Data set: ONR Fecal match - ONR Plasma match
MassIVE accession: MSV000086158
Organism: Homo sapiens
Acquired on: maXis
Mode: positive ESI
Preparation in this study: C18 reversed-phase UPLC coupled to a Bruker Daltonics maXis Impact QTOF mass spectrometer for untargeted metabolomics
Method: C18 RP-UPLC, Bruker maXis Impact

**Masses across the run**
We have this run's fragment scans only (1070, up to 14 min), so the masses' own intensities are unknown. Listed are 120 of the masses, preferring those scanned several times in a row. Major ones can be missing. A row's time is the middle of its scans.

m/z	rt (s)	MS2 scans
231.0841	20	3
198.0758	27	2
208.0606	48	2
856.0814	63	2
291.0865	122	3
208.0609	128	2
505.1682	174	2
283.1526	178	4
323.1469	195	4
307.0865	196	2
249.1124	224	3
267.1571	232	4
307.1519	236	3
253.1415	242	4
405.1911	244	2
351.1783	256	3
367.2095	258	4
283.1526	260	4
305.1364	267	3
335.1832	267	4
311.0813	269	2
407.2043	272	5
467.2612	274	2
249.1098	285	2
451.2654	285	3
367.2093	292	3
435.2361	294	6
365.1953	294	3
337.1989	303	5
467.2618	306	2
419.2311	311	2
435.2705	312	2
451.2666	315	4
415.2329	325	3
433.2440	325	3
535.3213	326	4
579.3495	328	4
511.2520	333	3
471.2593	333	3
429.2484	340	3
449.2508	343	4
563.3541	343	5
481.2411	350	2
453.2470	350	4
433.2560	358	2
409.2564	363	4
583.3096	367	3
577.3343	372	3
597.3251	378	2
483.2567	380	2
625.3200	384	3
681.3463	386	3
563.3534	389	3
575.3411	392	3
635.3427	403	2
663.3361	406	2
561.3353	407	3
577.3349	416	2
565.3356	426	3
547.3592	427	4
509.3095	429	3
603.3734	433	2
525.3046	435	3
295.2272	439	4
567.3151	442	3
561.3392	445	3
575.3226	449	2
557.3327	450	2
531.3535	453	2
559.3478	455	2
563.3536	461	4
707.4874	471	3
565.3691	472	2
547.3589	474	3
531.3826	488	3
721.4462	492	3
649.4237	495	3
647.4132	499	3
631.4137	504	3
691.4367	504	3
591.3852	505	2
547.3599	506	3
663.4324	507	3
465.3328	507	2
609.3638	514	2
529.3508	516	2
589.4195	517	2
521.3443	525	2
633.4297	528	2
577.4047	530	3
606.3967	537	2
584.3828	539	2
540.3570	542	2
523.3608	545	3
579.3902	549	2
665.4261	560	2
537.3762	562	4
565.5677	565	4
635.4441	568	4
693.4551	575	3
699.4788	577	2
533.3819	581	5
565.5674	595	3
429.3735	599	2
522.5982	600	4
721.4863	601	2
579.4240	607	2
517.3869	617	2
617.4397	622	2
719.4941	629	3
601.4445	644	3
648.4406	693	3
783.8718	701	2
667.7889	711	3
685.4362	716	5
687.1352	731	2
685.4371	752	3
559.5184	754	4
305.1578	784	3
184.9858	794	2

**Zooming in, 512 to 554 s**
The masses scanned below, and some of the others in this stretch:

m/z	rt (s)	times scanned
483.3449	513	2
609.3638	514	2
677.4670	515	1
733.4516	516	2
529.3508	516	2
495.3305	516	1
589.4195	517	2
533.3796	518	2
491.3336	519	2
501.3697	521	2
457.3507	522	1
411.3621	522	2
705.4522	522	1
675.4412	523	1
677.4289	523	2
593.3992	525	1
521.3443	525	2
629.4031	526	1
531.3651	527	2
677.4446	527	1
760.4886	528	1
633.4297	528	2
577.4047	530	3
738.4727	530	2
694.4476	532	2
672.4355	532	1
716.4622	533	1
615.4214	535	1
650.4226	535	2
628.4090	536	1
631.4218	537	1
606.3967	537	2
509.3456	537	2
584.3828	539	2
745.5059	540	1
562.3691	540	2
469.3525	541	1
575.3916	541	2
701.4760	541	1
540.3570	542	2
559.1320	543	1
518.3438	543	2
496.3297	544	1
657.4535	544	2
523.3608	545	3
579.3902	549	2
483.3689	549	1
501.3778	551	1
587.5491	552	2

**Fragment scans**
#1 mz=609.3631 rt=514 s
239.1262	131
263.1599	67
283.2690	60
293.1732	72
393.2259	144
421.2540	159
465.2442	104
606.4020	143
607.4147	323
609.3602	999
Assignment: No confident match or formula.

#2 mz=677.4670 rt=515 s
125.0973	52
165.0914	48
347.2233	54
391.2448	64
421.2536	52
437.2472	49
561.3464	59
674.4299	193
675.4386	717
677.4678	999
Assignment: By mass alone: 165.0914 C10H13O2+.

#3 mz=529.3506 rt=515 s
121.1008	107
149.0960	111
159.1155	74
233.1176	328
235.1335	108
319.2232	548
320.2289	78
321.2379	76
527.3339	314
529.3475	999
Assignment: By mass alone: 149.0960 C10H13O+.

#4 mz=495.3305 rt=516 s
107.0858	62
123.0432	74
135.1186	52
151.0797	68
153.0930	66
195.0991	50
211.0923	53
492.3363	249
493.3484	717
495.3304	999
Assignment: By mass alone: 107.0858 C8H11+.

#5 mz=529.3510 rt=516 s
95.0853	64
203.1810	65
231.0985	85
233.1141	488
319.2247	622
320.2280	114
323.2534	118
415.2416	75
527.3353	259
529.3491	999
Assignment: Ion formula probably C30H50NaO6+. This scan alone may not settle the call.

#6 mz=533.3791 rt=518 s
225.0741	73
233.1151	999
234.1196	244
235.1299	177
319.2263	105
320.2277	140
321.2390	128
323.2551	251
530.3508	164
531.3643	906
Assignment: Ion formula probably C30H54NaO6+.

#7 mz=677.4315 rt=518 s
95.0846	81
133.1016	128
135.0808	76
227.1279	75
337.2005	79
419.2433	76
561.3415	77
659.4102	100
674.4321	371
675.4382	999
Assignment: By mass alone: 135.0808 C9H11O+, 133.1016 C10H13+.

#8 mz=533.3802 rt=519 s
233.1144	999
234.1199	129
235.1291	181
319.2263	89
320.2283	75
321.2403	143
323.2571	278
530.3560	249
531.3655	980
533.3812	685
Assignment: Ion formula probably C30H54NaO6+.

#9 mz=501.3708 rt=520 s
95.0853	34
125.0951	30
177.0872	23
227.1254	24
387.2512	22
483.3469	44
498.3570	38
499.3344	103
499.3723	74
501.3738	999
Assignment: By mass alone: 95.0853 C7H11+.

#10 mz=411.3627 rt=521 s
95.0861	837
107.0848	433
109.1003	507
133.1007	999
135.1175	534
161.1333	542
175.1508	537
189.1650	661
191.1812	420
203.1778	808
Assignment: Ion formula C29H47O+; adduct and structure open. This scan alone may not settle the call.

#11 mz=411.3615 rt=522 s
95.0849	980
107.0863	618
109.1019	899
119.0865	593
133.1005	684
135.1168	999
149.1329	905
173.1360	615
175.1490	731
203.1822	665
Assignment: Ion formula probably C29H47O+. Confidence 0.87.
Peak formulas, by exact mass:
  175.1490 C13H19+
  149.1329 C11H17+
  135.1168 C10H15+
  133.1005 C10H13+
  119.0865 C9H11+
  109.1019 C8H13+
  107.0863 C8H11+
  95.0849 C7H11+
Ranked candidates for C29H46O [M+H]+:
  6% CC1(C)CCC2CCC3(C)C(=CCC4C5(C)CCC(=O)C(C)(C)C5CCC43C)C2C1
  6% Stigmasta-7,22E,25-trien-3beta-ol, C=C(C)C(C=CC(C)C1CCC2C3=CCC4CC(O)CCC4(C)C3CCC21C)CC
  88% something else

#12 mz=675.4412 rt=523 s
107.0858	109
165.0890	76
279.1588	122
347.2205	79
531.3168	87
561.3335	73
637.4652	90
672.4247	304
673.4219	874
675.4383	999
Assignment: By mass alone: 107.0858 C8H11+.

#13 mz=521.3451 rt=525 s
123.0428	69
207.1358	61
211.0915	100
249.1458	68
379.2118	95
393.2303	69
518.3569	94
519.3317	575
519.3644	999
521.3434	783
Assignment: Unassigned.

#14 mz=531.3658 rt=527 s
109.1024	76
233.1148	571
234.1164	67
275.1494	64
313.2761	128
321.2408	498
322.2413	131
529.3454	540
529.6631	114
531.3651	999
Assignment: Likely formula C30H52O6 ([M+Na]+, ion C30H52NaO6+).

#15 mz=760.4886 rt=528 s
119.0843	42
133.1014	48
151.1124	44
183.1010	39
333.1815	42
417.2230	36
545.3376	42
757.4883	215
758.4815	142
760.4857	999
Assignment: Ion formula probably C41H72NNaO8P+.

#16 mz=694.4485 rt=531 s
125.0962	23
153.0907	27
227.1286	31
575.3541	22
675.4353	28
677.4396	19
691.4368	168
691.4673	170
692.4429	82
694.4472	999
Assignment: Unassigned.

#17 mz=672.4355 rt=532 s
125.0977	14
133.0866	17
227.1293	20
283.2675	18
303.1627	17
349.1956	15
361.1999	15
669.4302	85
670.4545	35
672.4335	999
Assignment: By mass alone: 133.0866 C6H13O3+. Commonly read as 133.0866 (polyethylene glycol unit), though other structures fit.

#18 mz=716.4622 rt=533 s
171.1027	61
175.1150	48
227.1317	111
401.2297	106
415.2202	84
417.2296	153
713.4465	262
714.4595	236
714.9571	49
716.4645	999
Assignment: Ion formula probably C34H70NO12S+. This scan alone may not settle the call.

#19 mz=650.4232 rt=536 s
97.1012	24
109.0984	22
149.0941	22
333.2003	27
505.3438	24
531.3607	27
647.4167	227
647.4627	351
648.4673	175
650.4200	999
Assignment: By mass alone: 97.1012 C7H13+.

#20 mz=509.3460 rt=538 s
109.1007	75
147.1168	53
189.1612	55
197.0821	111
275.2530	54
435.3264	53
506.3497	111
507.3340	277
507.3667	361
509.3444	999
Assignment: By mass alone: 147.1168 C11H15+.

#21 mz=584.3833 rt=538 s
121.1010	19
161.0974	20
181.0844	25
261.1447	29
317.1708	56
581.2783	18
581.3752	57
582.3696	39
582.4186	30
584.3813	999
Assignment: By mass alone: 121.1010 C9H13+.

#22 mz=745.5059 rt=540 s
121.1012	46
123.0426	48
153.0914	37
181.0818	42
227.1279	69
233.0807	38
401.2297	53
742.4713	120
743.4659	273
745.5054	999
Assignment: By mass alone: 153.0914 C9H13O2+, 121.1012 C9H13+.

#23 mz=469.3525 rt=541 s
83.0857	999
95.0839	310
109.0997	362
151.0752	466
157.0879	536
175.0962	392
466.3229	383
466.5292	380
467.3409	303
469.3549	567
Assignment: Ion formula probably C27H49O6+.

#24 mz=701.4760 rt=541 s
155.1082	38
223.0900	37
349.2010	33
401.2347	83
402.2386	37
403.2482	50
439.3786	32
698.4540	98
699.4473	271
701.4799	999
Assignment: Not annotated.

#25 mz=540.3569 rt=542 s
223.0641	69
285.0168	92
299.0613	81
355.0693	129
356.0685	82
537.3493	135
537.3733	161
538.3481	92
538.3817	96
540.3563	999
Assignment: Unassigned.

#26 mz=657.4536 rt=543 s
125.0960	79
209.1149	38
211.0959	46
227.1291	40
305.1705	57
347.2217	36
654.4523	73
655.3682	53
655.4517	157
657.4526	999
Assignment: Unassigned.

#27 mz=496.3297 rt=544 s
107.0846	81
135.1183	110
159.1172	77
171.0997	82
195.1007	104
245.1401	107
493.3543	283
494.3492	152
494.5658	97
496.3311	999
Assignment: By mass alone: 159.1172 C12H15+.

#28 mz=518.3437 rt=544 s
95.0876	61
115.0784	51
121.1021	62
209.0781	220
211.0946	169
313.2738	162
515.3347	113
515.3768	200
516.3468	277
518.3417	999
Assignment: Not annotated.

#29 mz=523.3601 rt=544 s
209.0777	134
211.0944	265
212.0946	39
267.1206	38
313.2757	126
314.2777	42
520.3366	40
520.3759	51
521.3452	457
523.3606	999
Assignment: Ion formula probably C28H52NaO7+. This scan alone may not settle the call.

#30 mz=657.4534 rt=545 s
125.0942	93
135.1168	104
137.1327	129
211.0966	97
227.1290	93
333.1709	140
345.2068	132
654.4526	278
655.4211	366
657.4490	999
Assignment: By mass alone: 137.1327 C10H17+, 135.1168 C10H15+.

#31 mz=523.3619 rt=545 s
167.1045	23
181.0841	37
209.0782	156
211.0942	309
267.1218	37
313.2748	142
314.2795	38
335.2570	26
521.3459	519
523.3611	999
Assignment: Ion formula C28H52NaO7+; adduct and structure open. Confidence 1.00. Likely class: Glycerolipids.
Peak formulas, by exact mass:
  523.3611 C28H52NaO7+ (precursor)
  335.2570 C19H36NaO3+ (loss of C9H16O4)
  313.2748 C19H37O3+
  211.0942 C9H16NaO4+
  209.0782 C9H14NaO4+
  181.0841 C8H14NaO3+
  167.1045 C8H16NaO2+

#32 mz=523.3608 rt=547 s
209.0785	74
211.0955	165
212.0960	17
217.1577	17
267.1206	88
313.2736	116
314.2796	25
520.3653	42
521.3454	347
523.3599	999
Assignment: Ion formula C28H52NaO7+; adduct and structure open.

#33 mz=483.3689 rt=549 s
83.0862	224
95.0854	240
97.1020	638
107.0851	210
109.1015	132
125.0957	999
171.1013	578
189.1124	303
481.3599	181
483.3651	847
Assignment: By mass alone: 109.1015 C8H13+, 95.0854 C7H11+.

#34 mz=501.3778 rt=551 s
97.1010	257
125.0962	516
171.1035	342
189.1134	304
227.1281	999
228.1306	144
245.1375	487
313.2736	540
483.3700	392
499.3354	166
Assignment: Ion formula probably C28H53O7+.
Peak formulas, by exact mass:
  483.3700 C28H51O6+ (loss of H2O)
  313.2736 C19H37O3+ (loss of C9H16O4)
  227.1281 C12H19O4+
  189.1134 C9H17O4+
  97.1010 C7H13+

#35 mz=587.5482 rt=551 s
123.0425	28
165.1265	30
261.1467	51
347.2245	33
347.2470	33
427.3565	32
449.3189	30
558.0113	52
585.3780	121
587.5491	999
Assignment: Ion formula C36H72N2NaO2+; adduct and structure open. Another ion of the same compound would help confirm this.

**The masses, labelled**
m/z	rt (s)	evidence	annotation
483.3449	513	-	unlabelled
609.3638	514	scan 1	unlabelled
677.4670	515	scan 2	unlabelled
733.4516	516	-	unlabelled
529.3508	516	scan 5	tentatively C30H50NaO6+
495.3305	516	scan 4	unlabelled
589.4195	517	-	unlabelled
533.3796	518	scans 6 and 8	tentatively C30H54NaO6+
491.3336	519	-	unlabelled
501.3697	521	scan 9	unlabelled
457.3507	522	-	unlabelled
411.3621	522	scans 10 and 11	probably C29H47O+
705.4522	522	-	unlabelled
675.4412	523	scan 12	unlabelled
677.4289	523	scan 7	unlabelled
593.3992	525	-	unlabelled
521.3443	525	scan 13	unlabelled
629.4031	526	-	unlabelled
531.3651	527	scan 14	probably C30H52O6 [M+Na]+
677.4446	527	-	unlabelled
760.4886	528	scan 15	tentatively C41H72NNaO8P+, in a PEG-type series, so probably a contaminant
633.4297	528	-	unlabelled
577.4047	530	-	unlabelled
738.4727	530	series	probably a PEG-type polymer or detergent, one of a series 44.026 Da apart in neutral mass
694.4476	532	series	probably a PEG-type polymer or detergent, one of a series 44.026 Da apart in neutral mass
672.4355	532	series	probably a PEG-type polymer or detergent, one of a series 44.026 Da apart in neutral mass
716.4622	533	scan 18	tentatively C34H70NO12S+, in a PEG-type series, so probably a contaminant
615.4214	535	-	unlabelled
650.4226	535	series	probably a PEG-type polymer or detergent, one of a series 44.026 Da apart in neutral mass
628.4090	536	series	probably a PEG-type polymer or detergent, one of a series 44.026 Da apart in neutral mass
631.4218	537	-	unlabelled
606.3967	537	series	probably a PEG-type polymer or detergent, one of a series 44.026 Da apart in neutral mass
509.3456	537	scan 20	unlabelled
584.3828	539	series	probably a PEG-type polymer or detergent, one of a series 44.026 Da apart in neutral mass
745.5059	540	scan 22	unlabelled
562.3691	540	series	probably a PEG-type polymer or detergent, one of a series 44.026 Da apart in neutral mass
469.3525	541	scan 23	tentatively C27H49O6+
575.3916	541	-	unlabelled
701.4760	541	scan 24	unlabelled
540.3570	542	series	probably a PEG-type polymer or detergent, one of a series 44.026 Da apart in neutral mass
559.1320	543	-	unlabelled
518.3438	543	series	probably a PEG-type polymer or detergent, one of a series 44.026 Da apart in neutral mass
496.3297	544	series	probably a PEG-type polymer or detergent, one of a series 44.026 Da apart in neutral mass
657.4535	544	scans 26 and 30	unlabelled
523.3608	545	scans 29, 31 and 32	tentatively C28H52NaO7+
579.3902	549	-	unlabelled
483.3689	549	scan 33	unlabelled
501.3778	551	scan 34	tentatively C28H53O7+
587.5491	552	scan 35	probably C36H72N2NaO2+